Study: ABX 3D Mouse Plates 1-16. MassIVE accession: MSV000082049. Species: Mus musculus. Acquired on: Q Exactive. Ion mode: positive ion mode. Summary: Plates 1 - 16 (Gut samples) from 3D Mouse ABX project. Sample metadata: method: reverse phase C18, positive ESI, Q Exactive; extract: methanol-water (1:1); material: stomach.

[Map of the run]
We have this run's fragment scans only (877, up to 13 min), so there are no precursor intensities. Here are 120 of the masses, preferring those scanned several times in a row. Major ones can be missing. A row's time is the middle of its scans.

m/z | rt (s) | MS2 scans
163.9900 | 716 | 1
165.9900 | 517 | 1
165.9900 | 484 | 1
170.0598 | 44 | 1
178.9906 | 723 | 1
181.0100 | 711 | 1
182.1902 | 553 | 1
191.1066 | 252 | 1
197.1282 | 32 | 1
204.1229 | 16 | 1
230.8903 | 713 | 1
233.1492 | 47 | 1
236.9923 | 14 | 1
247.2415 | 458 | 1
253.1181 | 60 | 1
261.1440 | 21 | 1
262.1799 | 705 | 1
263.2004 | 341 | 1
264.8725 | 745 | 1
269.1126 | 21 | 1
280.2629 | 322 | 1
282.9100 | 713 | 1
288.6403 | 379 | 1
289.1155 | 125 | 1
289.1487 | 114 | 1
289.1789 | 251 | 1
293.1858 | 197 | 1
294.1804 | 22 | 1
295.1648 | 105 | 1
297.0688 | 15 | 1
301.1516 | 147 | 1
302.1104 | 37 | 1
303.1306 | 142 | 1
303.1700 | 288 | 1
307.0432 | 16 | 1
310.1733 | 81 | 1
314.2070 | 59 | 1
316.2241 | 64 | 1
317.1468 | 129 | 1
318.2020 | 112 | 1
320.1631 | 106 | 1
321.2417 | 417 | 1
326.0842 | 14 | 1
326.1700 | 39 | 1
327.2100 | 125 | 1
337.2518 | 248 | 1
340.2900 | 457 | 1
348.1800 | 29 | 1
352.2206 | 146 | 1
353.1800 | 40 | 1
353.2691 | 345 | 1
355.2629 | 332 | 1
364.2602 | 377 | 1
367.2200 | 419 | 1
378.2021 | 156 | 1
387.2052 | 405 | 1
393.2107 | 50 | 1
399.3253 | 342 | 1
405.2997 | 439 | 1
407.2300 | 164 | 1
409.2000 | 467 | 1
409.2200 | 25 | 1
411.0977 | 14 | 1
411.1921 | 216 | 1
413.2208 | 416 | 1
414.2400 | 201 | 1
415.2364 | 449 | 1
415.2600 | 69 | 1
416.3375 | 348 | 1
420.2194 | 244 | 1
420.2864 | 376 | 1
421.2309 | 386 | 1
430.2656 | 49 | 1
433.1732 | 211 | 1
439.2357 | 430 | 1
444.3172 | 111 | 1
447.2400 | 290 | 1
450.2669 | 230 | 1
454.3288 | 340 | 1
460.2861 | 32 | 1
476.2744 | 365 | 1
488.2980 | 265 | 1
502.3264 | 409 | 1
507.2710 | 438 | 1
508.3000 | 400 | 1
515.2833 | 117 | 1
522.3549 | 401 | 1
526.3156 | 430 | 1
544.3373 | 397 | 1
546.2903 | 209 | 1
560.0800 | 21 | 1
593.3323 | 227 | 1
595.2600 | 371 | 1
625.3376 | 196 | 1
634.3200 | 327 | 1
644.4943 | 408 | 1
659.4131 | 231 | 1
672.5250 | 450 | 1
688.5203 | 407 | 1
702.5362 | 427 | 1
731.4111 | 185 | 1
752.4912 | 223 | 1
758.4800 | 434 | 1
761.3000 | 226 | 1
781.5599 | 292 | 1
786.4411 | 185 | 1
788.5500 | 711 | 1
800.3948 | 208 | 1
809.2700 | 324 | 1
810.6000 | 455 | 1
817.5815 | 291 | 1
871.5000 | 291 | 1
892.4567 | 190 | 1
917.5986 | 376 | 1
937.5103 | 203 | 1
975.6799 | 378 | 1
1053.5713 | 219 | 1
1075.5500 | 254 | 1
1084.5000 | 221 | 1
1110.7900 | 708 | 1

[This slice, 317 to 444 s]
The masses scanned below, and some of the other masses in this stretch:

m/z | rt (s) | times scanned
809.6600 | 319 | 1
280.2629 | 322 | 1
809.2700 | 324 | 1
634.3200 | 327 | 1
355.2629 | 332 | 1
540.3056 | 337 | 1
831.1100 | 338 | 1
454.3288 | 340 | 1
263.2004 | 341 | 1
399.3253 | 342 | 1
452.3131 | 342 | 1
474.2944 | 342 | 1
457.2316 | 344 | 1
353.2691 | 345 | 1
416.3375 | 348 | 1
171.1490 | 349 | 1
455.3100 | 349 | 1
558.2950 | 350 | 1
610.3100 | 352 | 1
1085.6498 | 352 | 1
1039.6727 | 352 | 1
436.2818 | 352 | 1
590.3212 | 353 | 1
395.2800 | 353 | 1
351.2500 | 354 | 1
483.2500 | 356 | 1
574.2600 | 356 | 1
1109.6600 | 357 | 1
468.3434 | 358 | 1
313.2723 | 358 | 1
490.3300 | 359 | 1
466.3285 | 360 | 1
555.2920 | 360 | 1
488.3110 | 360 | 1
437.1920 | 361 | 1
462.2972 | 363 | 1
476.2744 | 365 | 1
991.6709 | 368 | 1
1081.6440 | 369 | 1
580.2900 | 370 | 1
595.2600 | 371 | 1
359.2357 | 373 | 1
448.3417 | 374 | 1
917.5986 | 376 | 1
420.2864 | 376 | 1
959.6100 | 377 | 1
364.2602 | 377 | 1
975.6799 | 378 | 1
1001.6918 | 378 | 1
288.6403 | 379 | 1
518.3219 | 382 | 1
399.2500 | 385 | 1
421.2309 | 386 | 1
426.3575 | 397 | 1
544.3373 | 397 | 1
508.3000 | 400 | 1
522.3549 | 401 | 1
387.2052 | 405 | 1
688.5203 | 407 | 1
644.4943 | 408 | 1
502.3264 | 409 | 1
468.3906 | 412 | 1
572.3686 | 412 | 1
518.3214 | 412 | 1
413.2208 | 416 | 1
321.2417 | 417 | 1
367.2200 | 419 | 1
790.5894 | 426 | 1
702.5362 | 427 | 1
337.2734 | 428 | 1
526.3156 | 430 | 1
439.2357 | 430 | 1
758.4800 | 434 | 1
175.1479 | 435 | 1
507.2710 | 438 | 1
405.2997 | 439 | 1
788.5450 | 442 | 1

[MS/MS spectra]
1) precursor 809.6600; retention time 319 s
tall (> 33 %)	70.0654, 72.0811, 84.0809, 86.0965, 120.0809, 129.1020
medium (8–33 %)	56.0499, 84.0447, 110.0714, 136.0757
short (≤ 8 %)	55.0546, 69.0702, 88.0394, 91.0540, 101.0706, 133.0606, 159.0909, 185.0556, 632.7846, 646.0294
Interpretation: By mass alone: 136.0757 C8H10NO+, 129.1020 C6H13N2O+, 120.0809 C8H10N+, 110.0714 C5H8N3+, 101.0706 C4H9N2O+, 91.0540 C7H7+, 88.0394 C3H6NO2+, 86.0965 C5H12N+, 84.0809 C5H10N+, 84.0447 C4H6NO+, 72.0811 C4H10N+, 70.0654 C4H8N+, 69.0702 C5H9+, 56.0499 C3H6N+, 55.0546 C4H7+.

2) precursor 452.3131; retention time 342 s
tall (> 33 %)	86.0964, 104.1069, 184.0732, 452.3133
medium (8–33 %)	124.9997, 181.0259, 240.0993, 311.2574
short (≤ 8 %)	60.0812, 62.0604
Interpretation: C22H47NO6P+; most likely C22H46NO6P as [M+H]+. No structure assigned. (p = 0.98). Likely class: Glycerophospholipids.
Fragment ions: m/z 60.0812 C3H10N+; m/z 62.0604 C2H8NO+; m/z 86.0964 C5H12N+; m/z 104.1069 C5H14NO+; m/z 124.9997 C2H6O4P+; m/z 181.0259 C5H10O5P+; m/z 184.0732 C5H15NO4P+; m/z 240.0993 C8H19NO5P+; m/z 311.2574 C19H35O3+; m/z 452.3133 C22H47NO6P+ (precursor)

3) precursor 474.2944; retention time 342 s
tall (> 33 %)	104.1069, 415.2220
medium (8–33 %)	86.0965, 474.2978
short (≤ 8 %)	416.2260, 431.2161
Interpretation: Appears at about the same time as scan 2, and together they fit one molecule, C22H46NO6P, as [M+H]+ there and [M+Na]+ here. A weak lead: LPC O-14:1, C22H46NO6P, [M+Na]+. (p = 0.65).
Fragment ions: m/z 86.0965 C5H12N+; m/z 104.1069 C5H14NO+; m/z 415.2220 C19H37NaO6P+ loss of C3H9N; m/z 474.2978 C22H46NNaO6P+ (precursor)

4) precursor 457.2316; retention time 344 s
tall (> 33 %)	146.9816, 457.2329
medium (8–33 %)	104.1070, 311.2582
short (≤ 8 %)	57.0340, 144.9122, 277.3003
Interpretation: The ion is C21H39NaO7P+. Another ion of the same compound would help confirm this. (p = 0.96).
Fragment ions: m/z 57.0340 C3H5O+; m/z 146.9816 C2H5NaO4P+; m/z 311.2582 C19H35O3+; m/z 457.2329 C21H39NaO7P+ (precursor)

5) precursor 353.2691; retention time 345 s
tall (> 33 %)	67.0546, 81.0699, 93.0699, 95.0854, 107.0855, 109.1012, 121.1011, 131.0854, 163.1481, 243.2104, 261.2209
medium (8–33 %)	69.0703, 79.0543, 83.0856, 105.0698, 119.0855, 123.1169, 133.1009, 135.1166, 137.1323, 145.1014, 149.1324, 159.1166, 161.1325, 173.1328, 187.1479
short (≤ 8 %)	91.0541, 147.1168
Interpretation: A weak lead: MG 18:3, C21H36O4, [M+H]+. (p = 0.57).
Fragment ions: m/z 67.0546 C5H7+; m/z 69.0703 C5H9+; m/z 79.0543 C6H7+; m/z 81.0699 C6H9+; m/z 83.0856 C6H11+; m/z 91.0541 C7H7+; m/z 93.0699 C7H9+; m/z 95.0854 C7H11+; m/z 105.0698 C8H9+; m/z 107.0855 C8H11+; m/z 109.1012 C8H13+; m/z 119.0855 C9H11+; m/z 121.1011 C9H13+; m/z 123.1169 C9H15+; m/z 131.0854 C10H11+; m/z 133.1009 C10H13+; m/z 135.1166 C10H15+; m/z 137.1323 C10H17+; m/z 145.1014 C11H13+; m/z 147.1168 C11H15+; m/z 149.1324 C11H17+; m/z 159.1166 C12H15+; m/z 161.1325 C12H17+; m/z 163.1481 C12H19+; m/z 173.1328 C13H17+; m/z 187.1479 C14H19+; m/z 243.2104 C18H27+; m/z 261.2209 C18H29O+ loss of C3H8O3

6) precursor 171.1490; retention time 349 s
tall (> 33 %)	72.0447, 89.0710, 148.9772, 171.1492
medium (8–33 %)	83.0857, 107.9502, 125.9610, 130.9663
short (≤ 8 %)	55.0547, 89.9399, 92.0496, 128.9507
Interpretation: [M+H]+ of C9H18N2O; a weak lead is 3-Cyclohexyl-1,1-dimethylurea, CN(C)C(=O)NC1CCCCC1 or something close to it. (p = 0.65).
Ranked candidates for C9H18N2O [M+H]+: 3-Cyclohexyl-1,1-dimethylurea, CN(C)C(=O)NC1CCCCC1 0.35; something else 0.65
Fragment ions: m/z 55.0547 C4H7+; m/z 72.0447 C3H6NO+ loss of C6H13N; m/z 83.0857 C6H11+ loss of C3H8N2O; m/z 89.0710 C3H9N2O+ loss of C6H10; m/z 92.0496 C6H6N+; m/z 171.1492 C9H19N2O+ (precursor)

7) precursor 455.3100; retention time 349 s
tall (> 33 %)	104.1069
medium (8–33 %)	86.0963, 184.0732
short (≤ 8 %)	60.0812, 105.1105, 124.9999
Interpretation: By mass alone: 104.1069 C5H14NO+, 86.0963 C5H12N+. Ranked ion formulas (unconfirmed): C24H43N2O6+ 0.11.

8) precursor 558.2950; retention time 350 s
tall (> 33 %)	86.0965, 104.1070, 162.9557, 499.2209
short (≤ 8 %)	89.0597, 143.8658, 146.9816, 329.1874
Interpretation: C26H50KNO7P+; most likely C26H50NO7P as [M+K]+. No structure assigned. (p = 0.74).
Fragment ions: m/z 86.0965 C5H12N+; m/z 104.1070 C5H14NO+; m/z 162.9557 C2H5KO4P+; m/z 499.2209 C23H41KO7P+ loss of C3H9N

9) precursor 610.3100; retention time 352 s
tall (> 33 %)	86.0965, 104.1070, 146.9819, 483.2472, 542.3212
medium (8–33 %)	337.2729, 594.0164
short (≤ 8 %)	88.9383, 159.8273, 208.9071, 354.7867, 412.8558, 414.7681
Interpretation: By mass alone: 104.1070 C5H14NO+, 86.0965 C5H12N+.

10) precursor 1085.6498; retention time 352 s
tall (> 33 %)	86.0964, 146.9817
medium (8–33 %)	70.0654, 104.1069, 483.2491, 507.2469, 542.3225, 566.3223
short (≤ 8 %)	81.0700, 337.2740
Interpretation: Tentative composition C54H100N2NaO14P2+. Another ion of the same compound would help confirm this. (p = 0.52).
Fragment ions: m/z 70.0654 C4H8N+; m/z 81.0700 C6H9+; m/z 86.0964 C5H12N+; m/z 104.1069 C5H14NO+; m/z 146.9817 C2H5NaO4P+

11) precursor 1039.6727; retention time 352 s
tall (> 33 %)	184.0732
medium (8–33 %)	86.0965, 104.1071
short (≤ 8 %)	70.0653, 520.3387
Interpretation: Appears at about the same time as scan 8, and the two masses fit one molecule, C26H50NO7P, as [M+K]+ there and [2M+H]+ here. So this ion is probably C52H101N2O14P2+.
Fragment ions: m/z 70.0653 C4H8N+; m/z 86.0965 C5H12N+; m/z 104.1071 C5H14NO+; m/z 184.0732 C5H15NO4P+

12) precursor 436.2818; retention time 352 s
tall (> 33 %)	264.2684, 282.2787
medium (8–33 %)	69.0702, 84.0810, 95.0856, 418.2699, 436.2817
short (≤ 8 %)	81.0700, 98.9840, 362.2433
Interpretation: A weak lead: LPE O-16:2, C21H42NO6P, [M+H]+. (p = 0.70).
Fragment ions: m/z 69.0702 C5H9+; m/z 81.0700 C6H9+; m/z 84.0810 C5H10N+; m/z 95.0856 C7H11+; m/z 98.9840 H4O4P+; m/z 264.2684 C18H34N+; m/z 282.2787 C18H36NO+; m/z 436.2817 C21H43NO6P+ (precursor)

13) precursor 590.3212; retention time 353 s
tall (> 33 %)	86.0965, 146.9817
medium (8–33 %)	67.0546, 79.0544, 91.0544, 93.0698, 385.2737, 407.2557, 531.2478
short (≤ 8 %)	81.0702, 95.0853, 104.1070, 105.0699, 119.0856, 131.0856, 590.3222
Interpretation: A weak lead: LPC 22:6, C30H50NO7P, [M+Na]+. (p = 0.60).
Fragment ions: m/z 67.0546 C5H7+; m/z 79.0544 C6H7+; m/z 81.0702 C6H9+; m/z 86.0965 C5H12N+; m/z 91.0544 C7H7+; m/z 93.0698 C7H9+; m/z 95.0853 C7H11+; m/z 104.1070 C5H14NO+; m/z 105.0699 C8H9+; m/z 119.0856 C9H11+; m/z 131.0856 C10H11+; m/z 146.9817 C2H5NaO4P+; m/z 385.2737 C25H37O3+; m/z 531.2478 C27H41NaO7P+ loss of C3H9N; m/z 590.3222 C30H50NNaO7P+ (precursor)

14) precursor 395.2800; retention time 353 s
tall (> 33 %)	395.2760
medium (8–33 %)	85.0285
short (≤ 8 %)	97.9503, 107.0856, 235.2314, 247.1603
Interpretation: By mass alone: 107.0856 C8H11+, 85.0285 C4H5O2+.

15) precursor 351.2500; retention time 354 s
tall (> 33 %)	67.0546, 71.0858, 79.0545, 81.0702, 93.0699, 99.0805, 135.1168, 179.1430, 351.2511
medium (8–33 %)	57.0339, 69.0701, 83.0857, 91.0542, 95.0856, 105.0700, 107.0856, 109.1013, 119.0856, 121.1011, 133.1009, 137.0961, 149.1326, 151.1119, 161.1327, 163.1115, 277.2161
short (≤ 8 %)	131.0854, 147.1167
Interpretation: Probably MG 16:1, C19H36O4, as [M+Na]+. Another ion of the same compound would help confirm this. (p = 0.83).
Fragment ions: m/z 57.0339 C3H5O+; m/z 67.0546 C5H7+; m/z 69.0701 C5H9+; m/z 71.0858 C5H11+; m/z 79.0545 C6H7+; m/z 81.0702 C6H9+; m/z 83.0857 C6H11+; m/z 91.0542 C7H7+; m/z 93.0699 C7H9+; m/z 95.0856 C7H11+; m/z 99.0805 C6H11O+; m/z 105.0700 C8H9+; m/z 107.0856 C8H11+; m/z 109.1013 C8H13+; m/z 119.0856 C9H11+; m/z 121.1011 C9H13+; m/z 131.0854 C10H11+; m/z 133.1009 C10H13+; m/z 135.1168 C10H15+; m/z 137.0961 C9H13O+; m/z 147.1167 C11H15+; m/z 149.1326 C11H17+; m/z 151.1119 C10H15O+; m/z 161.1327 C12H17+; m/z 163.1115 C11H15O+; m/z 179.1430 C12H19O+; m/z 277.2161 C18H29O2+; m/z 351.2511 C19H36NaO4+ (precursor)

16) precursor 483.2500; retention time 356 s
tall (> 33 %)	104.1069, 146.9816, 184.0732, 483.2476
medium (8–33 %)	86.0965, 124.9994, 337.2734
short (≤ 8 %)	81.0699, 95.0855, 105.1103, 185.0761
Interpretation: By mass alone: 104.1069 C5H14NO+, 95.0855 C7H11+, 86.0965 C5H12N+, 81.0699 C6H9+.

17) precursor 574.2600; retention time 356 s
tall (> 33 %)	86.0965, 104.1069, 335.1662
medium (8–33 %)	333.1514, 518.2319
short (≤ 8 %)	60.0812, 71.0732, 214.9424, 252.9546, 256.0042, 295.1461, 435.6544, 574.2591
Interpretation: By mass alone: 104.1069 C5H14NO+, 86.0965 C5H12N+, 60.0812 C3H10N+.

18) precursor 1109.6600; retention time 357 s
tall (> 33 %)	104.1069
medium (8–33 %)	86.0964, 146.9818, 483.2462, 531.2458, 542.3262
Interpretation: By mass alone: 104.1069 C5H14NO+, 86.0964 C5H12N+.

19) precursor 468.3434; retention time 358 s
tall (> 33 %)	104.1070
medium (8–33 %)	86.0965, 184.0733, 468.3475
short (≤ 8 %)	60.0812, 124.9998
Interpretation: Probably LPC O-15:0, C23H50NO6P, as [M+H]+. (p = 0.83).
Fragment ions: m/z 60.0812 C3H10N+; m/z 86.0965 C5H12N+; m/z 104.1070 C5H14NO+; m/z 124.9998 C2H6O4P+; m/z 184.0733 C5H15NO4P+; m/z 468.3475 C23H51NO6P+ (precursor)

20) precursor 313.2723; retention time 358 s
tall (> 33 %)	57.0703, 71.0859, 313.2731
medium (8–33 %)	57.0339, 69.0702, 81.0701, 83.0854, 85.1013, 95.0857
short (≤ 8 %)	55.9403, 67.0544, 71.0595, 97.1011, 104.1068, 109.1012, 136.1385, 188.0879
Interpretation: Probably MG 16:0, C19H38O4, as [M+H-H2O]+. (p = 0.83).
Fragment ions: m/z 57.0339 C3H5O+; m/z 57.0703 C4H9+; m/z 67.0544 C5H7+; m/z 69.0702 C5H9+; m/z 71.0859 C5H11+; m/z 81.0701 C6H9+; m/z 83.0854 C6H11+; m/z 85.1013 C6H13+; m/z 95.0857 C7H11+; m/z 97.1011 C7H13+; m/z 109.1012 C8H13+; m/z 313.2731 C19H37O3+ (precursor)

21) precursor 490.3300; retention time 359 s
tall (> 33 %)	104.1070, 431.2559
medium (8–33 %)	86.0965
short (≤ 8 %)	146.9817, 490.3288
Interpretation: Precursor loses C3H9N to 431.2559. By mass alone: 104.1070 C5H14NO+, 86.0965 C5H12N+.

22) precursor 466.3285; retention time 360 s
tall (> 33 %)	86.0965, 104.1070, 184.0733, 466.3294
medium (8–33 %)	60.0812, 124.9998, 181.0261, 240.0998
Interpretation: [M+H]+ of LPC O-15:1, C23H48NO6P. (p = 0.99).
Fragment ions: m/z 60.0812 C3H10N+; m/z 86.0965 C5H12N+; m/z 104.1070 C5H14NO+; m/z 124.9998 C2H6O4P+; m/z 181.0261 C5H10O5P+; m/z 184.0733 C5H15NO4P+; m/z 240.0998 C8H19NO5P+; m/z 466.3294 C23H49NO6P+ (precursor)

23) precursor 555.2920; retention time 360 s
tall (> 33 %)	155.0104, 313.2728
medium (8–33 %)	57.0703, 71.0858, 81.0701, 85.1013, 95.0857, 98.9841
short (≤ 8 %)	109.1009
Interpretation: Probably LPI 16:0, C25H49O12P, as [M+H-H2O]+. (p = 0.82).
Fragment ions: m/z 57.0703 C4H9+; m/z 71.0858 C5H11+; m/z 81.0701 C6H9+; m/z 85.1013 C6H13+; m/z 95.0857 C7H11+; m/z 98.9841 H4O4P+; m/z 109.1009 C8H13+; m/z 155.0104 C3H8O5P+; m/z 313.2728 C19H37O3+

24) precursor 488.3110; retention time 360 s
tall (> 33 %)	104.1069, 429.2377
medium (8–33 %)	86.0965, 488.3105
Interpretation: Elutes with scan 22, and together they fit one molecule, C23H48NO6P, as [M+H]+ there and [M+Na]+ here. That would make the ion C23H48NNaO6P+.
Fragment ions: m/z 86.0965 C5H12N+; m/z 104.1069 C5H14NO+; m/z 429.2377 C20H39NaO6P+ loss of C3H9N; m/z 488.3105 C23H48NNaO6P+ (precursor)

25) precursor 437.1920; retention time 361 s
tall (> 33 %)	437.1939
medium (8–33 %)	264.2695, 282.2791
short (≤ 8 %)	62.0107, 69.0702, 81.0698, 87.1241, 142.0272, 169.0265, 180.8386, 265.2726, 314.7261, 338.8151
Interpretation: Tentative composition C24H30NaO6+. A better scan would help confirm this.

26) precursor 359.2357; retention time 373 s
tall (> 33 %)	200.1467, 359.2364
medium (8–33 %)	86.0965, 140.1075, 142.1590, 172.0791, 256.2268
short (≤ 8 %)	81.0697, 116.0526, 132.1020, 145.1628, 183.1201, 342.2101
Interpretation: C18H35N2O3S+; most likely C18H34N2O3S as [M+H]+. No structure assigned. (p = 0.97). Likely class: Carboxylic acids and derivatives.
Ranked candidates for C18H34N2O3S [M+H]+: CCCCCCCCC1NC(C(=O)NC(C(=O)O)C(C)CC)CS1 (in silico) 0.18; CCCCCCCCC1NC(C(=O)NC(CC(C)C)C(=O)O)CS1 (in silico) 0.03; something else 0.79
Fragment ions: m/z 81.0697 C6H9+; m/z 86.0965 C5H12N+; m/z 116.0526 C5H10NS+; m/z 132.1020 C6H14NO2+; m/z 140.1075 C8H14NO+; m/z 142.1590 C9H20N+; m/z 172.0791 C8H14NOS+; m/z 183.1201 C11H19S+; m/z 200.1467 C11H22NS+; m/z 256.2268 C15H30NO2+; m/z 342.2101 C18H32NO3S+ loss of NH3; m/z 359.2364 C18H35N2O3S+ (precursor)

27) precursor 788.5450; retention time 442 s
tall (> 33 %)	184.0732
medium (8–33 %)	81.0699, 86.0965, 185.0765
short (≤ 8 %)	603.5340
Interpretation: Probably PS 36:2, C42H78NO10P, as [M+H]+. (p = 0.86).
Fragment ions: m/z 81.0699 C6H9+; m/z 86.0965 C5H12N+; m/z 184.0732 C5H15NO4P+; m/z 603.5340 C39H71O4+

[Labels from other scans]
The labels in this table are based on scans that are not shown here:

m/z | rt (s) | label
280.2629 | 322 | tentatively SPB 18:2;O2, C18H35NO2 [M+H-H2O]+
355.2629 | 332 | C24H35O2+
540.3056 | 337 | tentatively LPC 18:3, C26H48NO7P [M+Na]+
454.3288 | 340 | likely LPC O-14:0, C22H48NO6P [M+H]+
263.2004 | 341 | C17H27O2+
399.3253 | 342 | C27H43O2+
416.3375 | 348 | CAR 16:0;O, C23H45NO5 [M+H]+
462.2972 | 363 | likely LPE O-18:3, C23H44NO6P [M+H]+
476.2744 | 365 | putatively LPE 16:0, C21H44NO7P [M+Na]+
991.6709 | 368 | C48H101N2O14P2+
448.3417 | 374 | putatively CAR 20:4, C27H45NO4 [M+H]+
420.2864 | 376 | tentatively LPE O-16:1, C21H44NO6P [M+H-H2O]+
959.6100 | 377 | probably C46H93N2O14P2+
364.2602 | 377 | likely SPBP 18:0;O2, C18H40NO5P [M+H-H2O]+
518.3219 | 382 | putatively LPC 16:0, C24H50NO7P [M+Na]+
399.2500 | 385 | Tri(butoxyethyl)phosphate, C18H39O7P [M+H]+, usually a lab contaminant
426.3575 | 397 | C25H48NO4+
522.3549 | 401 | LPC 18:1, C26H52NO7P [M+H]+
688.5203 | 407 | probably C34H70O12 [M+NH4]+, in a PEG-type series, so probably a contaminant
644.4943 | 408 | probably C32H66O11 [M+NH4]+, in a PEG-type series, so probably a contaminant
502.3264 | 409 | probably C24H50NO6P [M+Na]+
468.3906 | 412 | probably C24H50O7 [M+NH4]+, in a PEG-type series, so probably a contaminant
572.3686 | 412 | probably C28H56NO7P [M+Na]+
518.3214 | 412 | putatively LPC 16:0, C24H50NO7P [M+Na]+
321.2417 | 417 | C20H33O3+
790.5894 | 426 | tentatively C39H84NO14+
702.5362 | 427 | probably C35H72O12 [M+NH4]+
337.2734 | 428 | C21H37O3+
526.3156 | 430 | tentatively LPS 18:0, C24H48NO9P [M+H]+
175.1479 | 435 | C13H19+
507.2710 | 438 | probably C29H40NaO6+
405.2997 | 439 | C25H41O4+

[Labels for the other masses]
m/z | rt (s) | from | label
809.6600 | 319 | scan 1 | unknown
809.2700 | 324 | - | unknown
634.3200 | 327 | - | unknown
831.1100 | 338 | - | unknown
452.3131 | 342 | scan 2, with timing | probably [M+H]+ of the molecule that gives 474.2944 (tentatively LPC O-14:1)
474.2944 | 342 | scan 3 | tentatively LPC O-14:1, C22H46NO6P [M+Na]+
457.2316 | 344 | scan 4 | probably C21H39NaO7P+
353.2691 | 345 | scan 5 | tentatively MG 18:3, C21H36O4 [M+H]+
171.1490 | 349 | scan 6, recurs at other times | tentatively 3-Cyclohexyl-1,1-dimethylurea or an isomer, C9H18N2O [M+H]+ (perhaps background, or a peak's tail)
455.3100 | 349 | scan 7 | unknown
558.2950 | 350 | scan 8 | probably C26H50NO7P [M+K]+
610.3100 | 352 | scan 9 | unknown
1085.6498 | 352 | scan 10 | tentatively C54H100N2NaO14P2+
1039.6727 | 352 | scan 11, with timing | probably [2M+H]+ of the molecule that gives 558.2950 (C26H50NO7P)
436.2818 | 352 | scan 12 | tentatively LPE O-16:2, C21H42NO6P [M+H]+
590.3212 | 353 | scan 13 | tentatively LPC 22:6, C30H50NO7P [M+Na]+
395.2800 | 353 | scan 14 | unknown
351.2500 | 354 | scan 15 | likely MG 16:1, C19H36O4 [M+Na]+
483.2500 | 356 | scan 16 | unknown
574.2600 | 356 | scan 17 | unknown
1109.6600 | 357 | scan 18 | unknown
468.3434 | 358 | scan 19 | likely LPC O-15:0, C23H50NO6P [M+H]+
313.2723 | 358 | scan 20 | likely MG 16:0, C19H38O4 [M+H-H2O]+
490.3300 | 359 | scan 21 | unknown
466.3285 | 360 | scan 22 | LPC O-15:1, C23H48NO6P [M+H]+
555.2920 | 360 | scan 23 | likely LPI 16:0, C25H49O12P [M+H-H2O]+
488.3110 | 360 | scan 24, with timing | probably [M+Na]+ of the molecule that gives 466.3285 (LPC O-15:1)
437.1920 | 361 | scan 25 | tentatively C24H30NaO6+
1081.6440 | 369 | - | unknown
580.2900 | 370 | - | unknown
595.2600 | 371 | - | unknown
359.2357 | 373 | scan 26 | probably C18H34N2O3S [M+H]+
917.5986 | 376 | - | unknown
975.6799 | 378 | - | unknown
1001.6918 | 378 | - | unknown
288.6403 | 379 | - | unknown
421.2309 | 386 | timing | probably [M+Na]+ of the molecule that gives 399.2500 (Tri(butoxyethyl)phosphate), usually a lab contaminant
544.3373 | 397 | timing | probably [M+Na]+ of the molecule that gives 522.3549 (LPC 18:1)
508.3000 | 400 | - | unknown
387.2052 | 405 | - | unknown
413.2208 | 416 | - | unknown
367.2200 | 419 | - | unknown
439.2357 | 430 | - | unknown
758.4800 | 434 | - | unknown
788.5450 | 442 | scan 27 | likely PS 36:2, C42H78NO10P [M+H]+

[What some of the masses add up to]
- At 342 s, 2 masses probably come from one molecule, tentatively LPC O-14:1 (C22H46NO6P): 474.2944 [M+Na]+ and 452.3131 [M+H]+.
- At 350 s, 2 masses probably come from one molecule, C26H50NO7P: 558.2950 [M+K]+ and 1039.6727 [2M+H]+.
- At 360 s, 2 masses probably come from one molecule, LPC O-15:1 (C23H48NO6P): 466.3285 [M+H]+ and 488.3110 [M+Na]+.
- At 385 s, 2 masses probably come from one molecule, Tri(butoxyethyl)phosphate (C18H39O7P), usually a lab contaminant: 399.2500 [M+H]+ and 421.2309 [M+Na]+.
- At 401 s, 2 masses probably come from one molecule, LPC 18:1 (C26H52NO7P): 522.3549 [M+H]+ and 544.3373 [M+Na]+.